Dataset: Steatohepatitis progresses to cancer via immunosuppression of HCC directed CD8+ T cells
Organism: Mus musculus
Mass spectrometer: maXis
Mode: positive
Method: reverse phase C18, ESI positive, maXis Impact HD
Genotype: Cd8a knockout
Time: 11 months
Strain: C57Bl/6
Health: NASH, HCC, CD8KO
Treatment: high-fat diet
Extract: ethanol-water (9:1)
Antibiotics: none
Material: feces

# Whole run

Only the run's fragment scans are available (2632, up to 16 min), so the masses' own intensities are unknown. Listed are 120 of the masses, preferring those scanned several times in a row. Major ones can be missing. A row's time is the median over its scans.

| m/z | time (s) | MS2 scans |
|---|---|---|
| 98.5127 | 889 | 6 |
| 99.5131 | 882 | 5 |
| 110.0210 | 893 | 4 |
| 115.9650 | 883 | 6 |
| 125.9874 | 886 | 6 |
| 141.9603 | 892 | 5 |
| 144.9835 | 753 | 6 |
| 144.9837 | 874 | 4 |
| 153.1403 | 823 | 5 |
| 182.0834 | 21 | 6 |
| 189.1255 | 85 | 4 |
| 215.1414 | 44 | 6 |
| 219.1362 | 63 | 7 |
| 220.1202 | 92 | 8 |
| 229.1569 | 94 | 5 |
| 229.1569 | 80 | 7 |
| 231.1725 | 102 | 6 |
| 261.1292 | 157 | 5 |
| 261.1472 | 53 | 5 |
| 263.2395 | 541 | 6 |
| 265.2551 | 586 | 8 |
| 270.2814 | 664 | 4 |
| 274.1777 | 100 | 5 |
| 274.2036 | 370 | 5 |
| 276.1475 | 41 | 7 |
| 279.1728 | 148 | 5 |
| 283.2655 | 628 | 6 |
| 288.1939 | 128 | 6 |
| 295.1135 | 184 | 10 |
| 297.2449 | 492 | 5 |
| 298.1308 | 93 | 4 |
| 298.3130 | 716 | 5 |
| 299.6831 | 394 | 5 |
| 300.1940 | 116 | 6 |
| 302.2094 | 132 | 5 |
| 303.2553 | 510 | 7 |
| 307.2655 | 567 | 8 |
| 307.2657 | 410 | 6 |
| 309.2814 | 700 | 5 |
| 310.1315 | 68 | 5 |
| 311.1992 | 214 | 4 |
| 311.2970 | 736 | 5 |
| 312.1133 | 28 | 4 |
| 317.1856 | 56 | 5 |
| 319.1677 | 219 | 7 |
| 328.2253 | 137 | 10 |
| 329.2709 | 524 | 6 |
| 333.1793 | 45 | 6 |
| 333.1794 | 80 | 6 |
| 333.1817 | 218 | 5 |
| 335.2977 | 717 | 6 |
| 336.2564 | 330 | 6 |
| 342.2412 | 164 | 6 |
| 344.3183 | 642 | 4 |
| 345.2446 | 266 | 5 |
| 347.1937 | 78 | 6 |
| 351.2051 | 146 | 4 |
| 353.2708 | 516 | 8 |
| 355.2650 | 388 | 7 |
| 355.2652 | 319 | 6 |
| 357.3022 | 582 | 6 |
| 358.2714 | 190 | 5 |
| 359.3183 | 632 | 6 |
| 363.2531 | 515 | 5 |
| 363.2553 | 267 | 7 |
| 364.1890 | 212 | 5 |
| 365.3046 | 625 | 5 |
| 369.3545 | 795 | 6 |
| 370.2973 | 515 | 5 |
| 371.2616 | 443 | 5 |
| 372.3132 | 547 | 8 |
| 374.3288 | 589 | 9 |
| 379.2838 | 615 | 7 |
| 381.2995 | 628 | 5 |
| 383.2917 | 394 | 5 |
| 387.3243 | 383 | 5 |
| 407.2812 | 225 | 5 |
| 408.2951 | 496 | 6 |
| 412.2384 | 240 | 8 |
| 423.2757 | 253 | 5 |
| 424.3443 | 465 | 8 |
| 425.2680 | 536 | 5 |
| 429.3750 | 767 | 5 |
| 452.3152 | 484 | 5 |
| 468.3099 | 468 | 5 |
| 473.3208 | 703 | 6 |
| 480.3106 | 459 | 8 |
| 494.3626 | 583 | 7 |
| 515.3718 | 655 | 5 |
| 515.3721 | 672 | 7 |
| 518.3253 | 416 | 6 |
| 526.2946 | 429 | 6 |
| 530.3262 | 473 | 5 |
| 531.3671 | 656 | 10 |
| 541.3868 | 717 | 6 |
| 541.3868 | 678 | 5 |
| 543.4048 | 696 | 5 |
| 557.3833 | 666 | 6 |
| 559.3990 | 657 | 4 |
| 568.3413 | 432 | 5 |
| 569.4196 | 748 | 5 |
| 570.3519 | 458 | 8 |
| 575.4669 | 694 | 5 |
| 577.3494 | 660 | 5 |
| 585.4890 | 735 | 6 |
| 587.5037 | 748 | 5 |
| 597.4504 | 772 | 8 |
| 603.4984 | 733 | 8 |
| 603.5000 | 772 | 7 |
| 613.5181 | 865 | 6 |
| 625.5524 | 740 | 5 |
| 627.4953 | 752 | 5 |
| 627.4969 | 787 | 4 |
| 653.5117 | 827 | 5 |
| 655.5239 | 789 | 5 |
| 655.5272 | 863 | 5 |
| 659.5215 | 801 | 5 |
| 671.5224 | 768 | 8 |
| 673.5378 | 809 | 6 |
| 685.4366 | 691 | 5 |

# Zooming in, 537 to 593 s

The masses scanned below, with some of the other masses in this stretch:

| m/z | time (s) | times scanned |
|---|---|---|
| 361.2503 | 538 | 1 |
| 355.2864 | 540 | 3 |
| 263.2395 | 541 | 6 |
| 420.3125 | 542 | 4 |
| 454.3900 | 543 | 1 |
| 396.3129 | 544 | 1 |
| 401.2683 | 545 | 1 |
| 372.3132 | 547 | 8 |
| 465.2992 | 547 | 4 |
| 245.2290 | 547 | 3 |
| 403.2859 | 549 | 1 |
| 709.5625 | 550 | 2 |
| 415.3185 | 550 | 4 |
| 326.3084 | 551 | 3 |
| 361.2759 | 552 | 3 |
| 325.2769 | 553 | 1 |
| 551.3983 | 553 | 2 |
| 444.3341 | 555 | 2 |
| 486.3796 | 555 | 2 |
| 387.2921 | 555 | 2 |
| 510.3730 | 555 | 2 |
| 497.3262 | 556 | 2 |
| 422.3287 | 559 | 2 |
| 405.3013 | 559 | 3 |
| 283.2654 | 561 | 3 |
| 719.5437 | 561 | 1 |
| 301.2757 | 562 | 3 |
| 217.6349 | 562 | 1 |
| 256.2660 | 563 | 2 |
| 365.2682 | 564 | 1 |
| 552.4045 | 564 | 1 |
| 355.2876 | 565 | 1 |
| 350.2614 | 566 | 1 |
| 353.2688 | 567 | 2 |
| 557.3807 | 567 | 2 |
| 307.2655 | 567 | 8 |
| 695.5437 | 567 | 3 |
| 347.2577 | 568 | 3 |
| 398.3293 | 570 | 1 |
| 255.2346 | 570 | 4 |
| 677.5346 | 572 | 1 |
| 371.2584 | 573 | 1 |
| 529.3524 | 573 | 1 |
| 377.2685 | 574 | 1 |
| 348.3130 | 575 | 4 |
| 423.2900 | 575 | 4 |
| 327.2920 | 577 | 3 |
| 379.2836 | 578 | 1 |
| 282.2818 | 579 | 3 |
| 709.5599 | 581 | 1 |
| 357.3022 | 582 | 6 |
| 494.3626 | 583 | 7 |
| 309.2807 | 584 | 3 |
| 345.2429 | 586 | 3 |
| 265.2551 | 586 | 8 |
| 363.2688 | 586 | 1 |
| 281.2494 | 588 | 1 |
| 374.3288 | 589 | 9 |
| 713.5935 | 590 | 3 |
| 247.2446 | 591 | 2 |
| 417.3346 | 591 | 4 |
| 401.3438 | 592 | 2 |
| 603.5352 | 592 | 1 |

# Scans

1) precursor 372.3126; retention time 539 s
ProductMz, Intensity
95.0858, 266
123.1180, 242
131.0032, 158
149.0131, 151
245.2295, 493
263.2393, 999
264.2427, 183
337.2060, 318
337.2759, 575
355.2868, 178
Likely formula C21H38O4 ([M+NH4]+, ion C21H42NO4+). (p = 0.97).
Annotated peaks:
95.0858: C7H11+
123.1180: C9H15+
245.2295: C18H29+
263.2393: C18H31O+
337.2759: C21H37O3+ (H2O + NH3 lost)
355.2868: C21H39O4+ (NH3 lost)

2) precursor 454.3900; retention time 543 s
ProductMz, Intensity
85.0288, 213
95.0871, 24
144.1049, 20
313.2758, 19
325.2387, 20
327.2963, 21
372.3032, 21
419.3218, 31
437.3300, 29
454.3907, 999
Best ion formula, uncertain: C27H52NO4+. (p = 0.81).
Annotated peaks:
85.0288: C4H5O2+
95.0871: C7H11+
313.2758: C19H37O3+ (C8H15NO lost)
325.2387: C19H33O4+ (C8H19N lost)
454.3907: C27H52NO4+ (precursor)

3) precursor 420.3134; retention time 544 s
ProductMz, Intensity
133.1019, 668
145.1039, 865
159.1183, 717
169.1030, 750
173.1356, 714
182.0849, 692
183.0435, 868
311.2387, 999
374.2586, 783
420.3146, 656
The ion is C25H42NO4+. (p = 0.97).
Annotated peaks:
133.1019: C10H13+
159.1183: C12H15+
169.1030: C13H13+
311.2387: C22H31O+
420.3146: C25H42NO4+ (precursor)

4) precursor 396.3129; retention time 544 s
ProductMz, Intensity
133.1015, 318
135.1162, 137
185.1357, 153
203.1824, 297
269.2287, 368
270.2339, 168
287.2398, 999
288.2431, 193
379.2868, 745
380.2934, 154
Tentatively the lipid MG 20:4 (C23H38O4, [M+NH4]+). (p = 0.67).
Annotated peaks:
133.1015: C10H13+
203.1824: C15H23+ (C8H19NO4 lost)
269.2287: C20H29+
287.2398: C20H31O+
379.2868: C23H39O4+ (NH3 lost)

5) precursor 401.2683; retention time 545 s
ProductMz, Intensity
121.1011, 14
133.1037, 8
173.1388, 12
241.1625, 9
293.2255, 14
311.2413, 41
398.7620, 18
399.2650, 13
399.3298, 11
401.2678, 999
Comes out with scan 4, and the two masses fit one molecule, C23H38O4, as [M+NH4]+ there and [M+Na]+ here. That would make the ion C23H38NaO4+.
Annotated peaks:
121.1011: C9H13+
311.2413: C22H31O+
401.2678: C23H38NaO4+ (precursor)

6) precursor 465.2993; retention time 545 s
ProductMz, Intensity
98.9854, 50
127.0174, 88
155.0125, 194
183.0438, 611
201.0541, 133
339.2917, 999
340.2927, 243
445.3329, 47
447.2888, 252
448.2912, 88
Likely formula C23H45O7P ([M+H]+, ion C23H46O7P+). (p = 0.95).
Annotated peaks:
98.9854: H4O4P+
201.0541: C5H14O6P+
339.2917: C21H39O3+ (C2H7O4P lost)
447.2888: C23H44O6P+ (H2O lost)
Possible structures for C23H45O7P [M+H]+ (probability):
48% CCCCCCCCC=CCCCCCCCC(=O)OCC(O)COP(=O)(O)OCC
19% CCCCCCCCC=CCCCCCCCC(=O)OCC(O)COP(=O)(OC)OC
33% none of these

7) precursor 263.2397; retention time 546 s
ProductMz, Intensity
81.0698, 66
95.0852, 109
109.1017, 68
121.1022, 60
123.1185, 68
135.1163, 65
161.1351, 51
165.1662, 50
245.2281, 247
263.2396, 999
The ion is C18H31O+. May be an in-source fragment. (p = 1.00).
Annotated peaks:
81.0698: C6H9+ (C12H22O lost)
95.0852: C7H11+ (C11H20O lost)
109.1017: C8H13+ (C10H18O lost)
121.1022: C9H13+ (C9H18O lost)
123.1185: C9H15+ (C9H16O lost)
135.1163: C10H15+ (C8H16O lost)
165.1662: C12H21+ (C6H10O lost)
245.2281: C18H29+ (H2O lost)
263.2396: C18H31O+ (precursor)

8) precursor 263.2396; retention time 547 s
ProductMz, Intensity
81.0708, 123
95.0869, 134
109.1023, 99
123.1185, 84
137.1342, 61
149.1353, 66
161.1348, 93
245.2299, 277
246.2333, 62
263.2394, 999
The ion is C18H31O+. (p = 1.00). Class: Fatty Acyls. May be an in-source fragment.
Annotated peaks:
81.0708: C6H9+ (C12H22O lost)
95.0869: C7H11+ (C11H20O lost)
109.1023: C8H13+ (C10H18O lost)
123.1185: C9H15+ (C9H16O lost)
137.1342: C10H17+ (C8H14O lost)
161.1348: C12H17+ (C6H14O lost)
245.2299: C18H29+ (H2O lost)
263.2394: C18H31O+ (precursor)

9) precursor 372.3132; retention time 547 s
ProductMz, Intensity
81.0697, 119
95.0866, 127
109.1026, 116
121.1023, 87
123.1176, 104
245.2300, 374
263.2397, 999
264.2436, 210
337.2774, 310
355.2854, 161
Tentative: MG 18:2 (C21H38O4, [M+NH4]+). Double-bond position and branching are not determined.
Annotated peaks:
81.0697: C6H9+
95.0866: C7H11+
109.1026: C8H13+
121.1023: C9H13+
123.1176: C9H15+
245.2300: C18H29+
263.2397: C18H31O+
337.2774: C21H37O3+ (H2O + NH3 lost)

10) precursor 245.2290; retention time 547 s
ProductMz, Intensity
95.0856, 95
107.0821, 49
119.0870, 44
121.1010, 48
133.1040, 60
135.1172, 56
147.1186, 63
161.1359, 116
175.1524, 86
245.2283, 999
The ion is C18H29+. May be an in-source fragment.

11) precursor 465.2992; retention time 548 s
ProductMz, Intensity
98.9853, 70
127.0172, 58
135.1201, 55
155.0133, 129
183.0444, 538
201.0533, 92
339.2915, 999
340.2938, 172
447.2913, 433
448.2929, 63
Likely formula C23H45O7P ([M+H]+, ion C23H46O7P+). (p = 0.95). Class: Glycerophospholipids.
Annotated peaks:
98.9853: H4O4P+
127.0172: C2H8O4P+
201.0533: C5H14O6P+
339.2915: C21H39O3+ (C2H7O4P lost)
447.2913: C23H44O6P+ (H2O lost)
Possible structures for C23H45O7P [M+H]+ (probability):
48% CCCCCCCCC=CCCCCCCCC(=O)OCC(O)COP(=O)(O)OCC
19% CCCCCCCCC=CCCCCCCCC(=O)OCC(O)COP(=O)(OC)OC
33% none of these

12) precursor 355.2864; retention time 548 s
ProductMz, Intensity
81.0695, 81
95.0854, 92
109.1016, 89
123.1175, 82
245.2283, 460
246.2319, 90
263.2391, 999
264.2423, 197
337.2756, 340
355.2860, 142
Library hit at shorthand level: MG 18:2 | C21H38O4 | [M+H]+. The chain is known only by its carbons and double bonds.
Annotated peaks:
81.0695: C6H9+
95.0854: C7H11+
109.1016: C8H13+
123.1175: C9H15+
245.2283: C18H29+
263.2391: C18H31O+ (C3H8O3 lost)
337.2756: C21H37O3+ (H2O lost)
355.2860: C21H39O4+ (precursor)

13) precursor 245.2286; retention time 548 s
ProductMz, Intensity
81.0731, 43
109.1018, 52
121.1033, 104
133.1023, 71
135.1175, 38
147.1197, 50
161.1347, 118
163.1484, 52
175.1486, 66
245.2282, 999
The ion is C18H29+. May be an in-source fragment. (p = 1.00).
Annotated peaks:
109.1018: C8H13+ (C10H16 lost)
121.1033: C9H13+ (C9H16 lost)
133.1023: C10H13+ (C8H16 lost)
135.1175: C10H15+ (C8H14 lost)
161.1347: C12H17+ (C6H12 lost)
163.1484: C12H19+ (C6H10 lost)
175.1486: C13H19+ (C5H10 lost)
245.2282: C18H29+ (precursor)

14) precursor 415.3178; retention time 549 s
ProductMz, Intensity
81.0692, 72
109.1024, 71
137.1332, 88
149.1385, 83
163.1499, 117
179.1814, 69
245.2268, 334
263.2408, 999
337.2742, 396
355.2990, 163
Losses from the precursor: C2H4O2 to 355.2990. Low-mass fragments fit 163.1499 C12H19+, 137.1332 C10H17+, 109.1024 C8H13+. Formula: undetermined. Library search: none.

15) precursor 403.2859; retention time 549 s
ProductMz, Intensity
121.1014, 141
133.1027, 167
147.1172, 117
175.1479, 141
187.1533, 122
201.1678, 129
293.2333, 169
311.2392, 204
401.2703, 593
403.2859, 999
Best ion formula, uncertain: C25H39O4+.

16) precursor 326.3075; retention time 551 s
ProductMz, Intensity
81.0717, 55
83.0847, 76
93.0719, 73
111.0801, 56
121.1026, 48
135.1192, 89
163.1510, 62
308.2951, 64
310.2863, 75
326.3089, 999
The ion is C20H40NO2+.

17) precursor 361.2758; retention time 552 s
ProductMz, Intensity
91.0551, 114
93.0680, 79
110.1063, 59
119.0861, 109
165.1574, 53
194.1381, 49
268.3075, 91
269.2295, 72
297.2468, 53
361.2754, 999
Best ion formula, uncertain: C23H37O3+.

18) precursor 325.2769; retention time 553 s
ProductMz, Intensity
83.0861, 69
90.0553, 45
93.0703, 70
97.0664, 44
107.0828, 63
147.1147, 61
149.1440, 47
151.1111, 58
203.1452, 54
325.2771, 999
The ion is C20H37O3+. This scan alone may not settle the call.

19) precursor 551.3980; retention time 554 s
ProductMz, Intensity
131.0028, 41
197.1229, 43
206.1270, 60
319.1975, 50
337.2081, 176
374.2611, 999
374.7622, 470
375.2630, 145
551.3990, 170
Best ion formula, uncertain: C31H56N2O4P+. This ion alone may not settle the call. (p = 0.54)

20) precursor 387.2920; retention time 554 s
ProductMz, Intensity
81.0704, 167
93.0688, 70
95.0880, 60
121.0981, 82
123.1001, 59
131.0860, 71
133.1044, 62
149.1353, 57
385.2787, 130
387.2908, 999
Best ion formula, uncertain: C25H39O3+.

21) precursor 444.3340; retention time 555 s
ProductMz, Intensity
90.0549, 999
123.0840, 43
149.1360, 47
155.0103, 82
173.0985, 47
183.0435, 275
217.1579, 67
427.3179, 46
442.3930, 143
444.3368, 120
Best ion formula, uncertain: C24H46NO6+. (p = 0.68).
Annotated peaks:
90.0549: C3H8NO2+
173.0985: C12H13O+
444.3368: C24H46NO6+ (precursor)

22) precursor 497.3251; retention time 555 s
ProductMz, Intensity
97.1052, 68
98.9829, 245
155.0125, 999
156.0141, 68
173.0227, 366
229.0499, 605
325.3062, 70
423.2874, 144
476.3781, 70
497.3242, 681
Likely the lipid LPG O-18:1 (C24H49O8P, [M+H]+). (p = 0.87).
Annotated peaks:
173.0227: C3H10O6P+
423.2874: C21H44O6P+ (C3H6O2 lost)
497.3242: C24H50O8P+ (precursor)

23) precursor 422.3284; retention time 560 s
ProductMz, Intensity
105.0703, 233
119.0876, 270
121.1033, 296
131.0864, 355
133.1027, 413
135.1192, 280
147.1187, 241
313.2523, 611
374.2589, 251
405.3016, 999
The ion is C25H44NO4+. (p = 1.00). Class: Glycerolipids.
Annotated peaks:
105.0703: C8H9+
119.0876: C9H11+
121.1033: C9H13+
131.0864: C10H11+
133.1027: C10H13+
147.1187: C11H15+
313.2523: C22H33O+
405.3016: C25H41O4+ (NH3 lost)

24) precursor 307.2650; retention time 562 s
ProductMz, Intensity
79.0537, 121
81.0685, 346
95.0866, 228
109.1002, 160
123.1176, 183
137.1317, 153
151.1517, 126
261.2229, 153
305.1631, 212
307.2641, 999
The ion is C20H35O2+.

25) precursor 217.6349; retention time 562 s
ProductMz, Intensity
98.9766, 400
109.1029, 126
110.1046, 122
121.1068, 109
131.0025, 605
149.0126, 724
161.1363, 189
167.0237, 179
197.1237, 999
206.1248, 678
Formula: undetermined. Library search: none.

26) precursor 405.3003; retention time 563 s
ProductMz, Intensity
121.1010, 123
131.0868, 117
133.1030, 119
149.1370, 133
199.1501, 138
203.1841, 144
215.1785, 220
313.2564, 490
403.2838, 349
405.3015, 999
Likely the lipid MG 22:5 (C25H40O4, [M+H]+).

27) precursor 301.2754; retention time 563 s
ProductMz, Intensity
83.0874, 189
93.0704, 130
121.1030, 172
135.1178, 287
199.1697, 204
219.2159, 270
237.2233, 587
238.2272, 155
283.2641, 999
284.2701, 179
The ion is C18H37O3+. (p = 0.98).
Annotated peaks:
83.0874: C6H11+
93.0704: C7H9+
121.1030: C9H13+
135.1178: C10H15+
199.1697: C12H23O2+ (C6H14O lost)
237.2233: C16H29O+
283.2641: C18H35O2+ (H2O lost)

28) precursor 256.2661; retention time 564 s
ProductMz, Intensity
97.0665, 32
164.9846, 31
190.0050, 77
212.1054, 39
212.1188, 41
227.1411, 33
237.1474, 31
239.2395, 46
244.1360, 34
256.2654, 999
Best ion formula, uncertain: C16H34NO+. This scan alone may not settle the call.

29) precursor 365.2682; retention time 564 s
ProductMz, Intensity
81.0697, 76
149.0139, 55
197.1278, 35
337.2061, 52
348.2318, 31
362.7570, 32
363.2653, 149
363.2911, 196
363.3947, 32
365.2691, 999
Best ion formula, uncertain: C20H38NaO4+.

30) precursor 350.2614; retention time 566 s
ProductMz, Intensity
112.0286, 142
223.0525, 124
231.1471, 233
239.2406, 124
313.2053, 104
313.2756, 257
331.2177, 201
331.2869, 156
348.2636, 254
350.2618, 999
Formula: undetermined. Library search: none.

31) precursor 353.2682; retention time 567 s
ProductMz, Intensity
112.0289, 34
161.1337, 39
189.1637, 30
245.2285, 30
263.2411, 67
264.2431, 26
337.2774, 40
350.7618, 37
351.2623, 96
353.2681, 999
The ion is C19H38NaO4+. This ion alone may not settle the call.

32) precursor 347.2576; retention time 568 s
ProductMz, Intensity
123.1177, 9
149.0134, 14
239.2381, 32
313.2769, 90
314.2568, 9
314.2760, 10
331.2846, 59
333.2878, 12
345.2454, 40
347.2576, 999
Best ion formula, uncertain: C22H35O3+. This scan alone may not settle the call.

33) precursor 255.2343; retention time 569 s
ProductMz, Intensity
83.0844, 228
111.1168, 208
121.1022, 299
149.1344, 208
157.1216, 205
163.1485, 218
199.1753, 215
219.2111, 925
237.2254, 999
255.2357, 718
The ion is C16H31O2+.

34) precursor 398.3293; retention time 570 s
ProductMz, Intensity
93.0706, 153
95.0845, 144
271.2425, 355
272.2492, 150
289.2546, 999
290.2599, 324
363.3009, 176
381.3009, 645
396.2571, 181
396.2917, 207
Best ion formula, uncertain: C23H44NO4+. This scan alone may not settle the call. (p = 0.72).
Annotated peaks:
93.0706: C7H9+
271.2425: C20H31+
289.2546: C20H33O+
381.3009: C23H41O4+ (NH3 lost)

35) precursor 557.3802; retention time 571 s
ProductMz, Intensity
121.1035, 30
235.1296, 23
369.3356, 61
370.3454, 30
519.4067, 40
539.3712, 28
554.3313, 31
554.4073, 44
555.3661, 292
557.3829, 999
Best ion formula, uncertain: C32H54NaO6+. This scan alone may not settle the call.

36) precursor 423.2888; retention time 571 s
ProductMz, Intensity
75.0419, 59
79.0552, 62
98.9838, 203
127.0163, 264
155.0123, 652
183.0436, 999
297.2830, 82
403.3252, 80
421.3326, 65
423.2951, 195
Likely formula C21H43O6P ([M+H]+, ion C21H44O6P+). This scan alone may not settle the call. (p = 0.74).
Annotated peaks:
79.0552: C6H7+
98.9838: H4O4P+
127.0163: C2H8O4P+
155.0123: C3H8O5P+
297.2830: C19H37O2+ (C2H7O4P lost)
Possible structures for C21H43O6P [M+H]+ (probability):
20% CCCCCCCCCCCCCCCC1OCC(COP(=O)(OC)OC)O1
4% 2,3-dihydroxypropyl [(Z)-octadec-9-enyl] hydrogen phosphate, CCCCCCCCC=CCCCCCCCCOP(=O)(O)OCC(O)CO
76% none of these

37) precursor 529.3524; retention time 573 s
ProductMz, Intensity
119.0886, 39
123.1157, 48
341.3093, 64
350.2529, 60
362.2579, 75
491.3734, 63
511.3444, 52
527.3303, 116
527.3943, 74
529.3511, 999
Best ion formula, uncertain: C30H50NaO6+. This scan alone may not settle the call.

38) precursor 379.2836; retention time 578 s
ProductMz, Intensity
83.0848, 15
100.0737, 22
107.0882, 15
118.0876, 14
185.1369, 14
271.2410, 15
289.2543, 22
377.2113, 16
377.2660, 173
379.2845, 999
Best ion formula, uncertain: C21H40NaO4+. This scan alone may not settle the call.

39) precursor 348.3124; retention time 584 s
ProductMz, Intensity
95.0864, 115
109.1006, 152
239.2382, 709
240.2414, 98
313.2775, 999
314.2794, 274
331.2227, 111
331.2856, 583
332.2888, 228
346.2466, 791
Tentatively the lipid MG 16:0 (C19H38O4, [M+NH4]+). (p = 0.56).
Annotated peaks:
95.0864: C7H11+
109.1006: C8H13+
239.2382: C16H31O+
313.2775: C19H37O3+ (H2O + NH3 lost)
331.2856: C19H39O4+ (NH3 lost)

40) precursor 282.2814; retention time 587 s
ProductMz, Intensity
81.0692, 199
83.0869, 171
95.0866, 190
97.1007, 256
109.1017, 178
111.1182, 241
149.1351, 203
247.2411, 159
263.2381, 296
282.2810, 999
The ion is C18H36NO+.

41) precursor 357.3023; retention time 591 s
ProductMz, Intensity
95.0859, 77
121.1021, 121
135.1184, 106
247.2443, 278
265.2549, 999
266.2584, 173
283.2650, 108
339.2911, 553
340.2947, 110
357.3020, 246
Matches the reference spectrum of MG 18:1: C21H40O4, ion [M+H]+.
Annotated peaks:
95.0859: C7H11+
121.1021: C9H13+
135.1184: C10H15+
247.2443: C18H31+
265.2549: C18H33O+ (C3H8O3 lost)
283.2650: C18H35O2+ (C3H6O2 lost)
339.2911: C21H39O3+ (H2O lost)
357.3020: C21H41O4+ (precursor)

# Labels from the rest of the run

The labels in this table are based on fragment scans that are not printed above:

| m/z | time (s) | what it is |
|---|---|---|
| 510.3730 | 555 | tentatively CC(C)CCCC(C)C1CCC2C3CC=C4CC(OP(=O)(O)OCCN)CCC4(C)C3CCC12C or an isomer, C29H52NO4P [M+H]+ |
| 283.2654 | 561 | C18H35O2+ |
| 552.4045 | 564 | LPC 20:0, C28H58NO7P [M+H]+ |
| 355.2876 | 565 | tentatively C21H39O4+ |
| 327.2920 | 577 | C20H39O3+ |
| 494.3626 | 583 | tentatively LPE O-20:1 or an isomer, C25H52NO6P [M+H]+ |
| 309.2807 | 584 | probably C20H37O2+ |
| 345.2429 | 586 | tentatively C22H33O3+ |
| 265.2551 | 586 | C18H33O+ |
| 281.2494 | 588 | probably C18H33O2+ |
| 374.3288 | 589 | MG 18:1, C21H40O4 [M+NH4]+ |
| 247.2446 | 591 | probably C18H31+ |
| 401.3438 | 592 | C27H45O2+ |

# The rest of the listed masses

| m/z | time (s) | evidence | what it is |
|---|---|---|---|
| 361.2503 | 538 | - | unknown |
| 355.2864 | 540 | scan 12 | putatively MG 18:2, C21H38O4 [M+H]+ |
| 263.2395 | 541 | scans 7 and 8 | C18H31O+ |
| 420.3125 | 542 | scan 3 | C25H42NO4+ |
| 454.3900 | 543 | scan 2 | tentatively C27H52NO4+ |
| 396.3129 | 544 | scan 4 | tentatively MG 20:4, C23H38O4 [M+NH4]+ |
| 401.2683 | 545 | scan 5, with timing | probably [M+Na]+ of the molecule that gives 396.3129 (tentatively MG 20:4) |
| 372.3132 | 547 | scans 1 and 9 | tentatively MG 18:2 or an isomer, C21H38O4 [M+NH4]+ |
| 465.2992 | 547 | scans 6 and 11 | probably C23H45O7P [M+H]+ |
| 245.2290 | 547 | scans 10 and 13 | probably C18H29+ |
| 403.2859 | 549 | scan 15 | tentatively C25H39O4+ |
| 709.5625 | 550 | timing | probably [2M+H]+ of the molecule that gives 372.3132 (tentatively MG 18:2 or an isomer) |
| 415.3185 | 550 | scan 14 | unknown |
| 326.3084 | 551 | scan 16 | probably C20H40NO2+ |
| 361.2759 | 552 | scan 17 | tentatively C23H37O3+ |
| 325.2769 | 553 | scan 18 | probably C20H37O3+ |
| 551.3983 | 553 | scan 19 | tentatively C31H56N2O4P+ |
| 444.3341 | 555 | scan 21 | tentatively C24H46NO6+ |
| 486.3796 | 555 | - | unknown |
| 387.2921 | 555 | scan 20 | tentatively C25H39O3+ |
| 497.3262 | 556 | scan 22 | likely LPG O-18:1, C24H49O8P [M+H]+ |
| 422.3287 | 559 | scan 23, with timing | probably [M+NH4]+ of the molecule that gives 405.3013 (likely MG 22:5) |
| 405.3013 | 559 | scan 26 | likely MG 22:5, C25H40O4 [M+H]+ |
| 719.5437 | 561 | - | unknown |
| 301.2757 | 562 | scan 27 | C18H37O3+ |
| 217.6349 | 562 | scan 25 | unknown |
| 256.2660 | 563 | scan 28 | tentatively C16H34NO+ |
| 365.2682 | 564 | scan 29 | tentatively C20H38NaO4+ |
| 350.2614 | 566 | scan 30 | unknown |
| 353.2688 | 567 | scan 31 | probably C19H38NaO4+ |
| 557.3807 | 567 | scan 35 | tentatively C32H54NaO6+ |
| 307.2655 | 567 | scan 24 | probably C20H35O2+ |
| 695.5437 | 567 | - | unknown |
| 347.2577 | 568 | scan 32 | tentatively C22H35O3+ |
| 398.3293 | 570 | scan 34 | tentatively C23H44NO4+ |
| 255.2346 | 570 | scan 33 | probably C16H31O2+ |
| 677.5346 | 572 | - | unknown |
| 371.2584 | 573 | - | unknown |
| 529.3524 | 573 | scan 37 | tentatively C30H50NaO6+ |
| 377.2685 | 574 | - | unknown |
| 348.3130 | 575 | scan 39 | tentatively MG 16:0, C19H38O4 [M+NH4]+ |
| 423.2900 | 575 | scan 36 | probably C21H43O6P [M+H]+ |
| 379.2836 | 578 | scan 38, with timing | probably [M+Na]+ of the molecule that gives 357.3022 (putatively MG 18:1) |
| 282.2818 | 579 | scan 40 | probably C18H36NO+ |
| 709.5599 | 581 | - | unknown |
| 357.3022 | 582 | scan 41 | putatively MG 18:1, C21H40O4 [M+H]+ |
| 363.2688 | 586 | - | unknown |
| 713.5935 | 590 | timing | probably [2M+H]+ of the molecule that gives 374.3288 (MG 18:1) |
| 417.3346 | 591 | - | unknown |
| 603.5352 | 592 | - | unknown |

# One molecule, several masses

- At 544 s, 2 masses probably come from one molecule, tentatively MG 20:4 (C23H38O4): 396.3129 [M+NH4]+ and 401.2683 [M+Na]+.
- At 547 s, 2 masses probably come from one molecule, tentatively MG 18:2 or an isomer (C21H38O4): 372.3132 [M+NH4]+ and 709.5625 [2M+H]+.
- At 559 s, 2 masses probably come from one molecule, likely MG 22:5 (C25H40O4): 405.3013 [M+H]+ and 422.3287 [M+NH4]+.
- At 582 s, 2 masses probably come from one molecule, putatively MG 18:1 (C21H40O4): 357.3022 [M+H]+ and 379.2836 [M+Na]+.
- At 589 s, 2 masses probably come from one molecule, MG 18:1 (C21H40O4): 374.3288 [M+NH4]+ and 713.5935 [2M+H]+.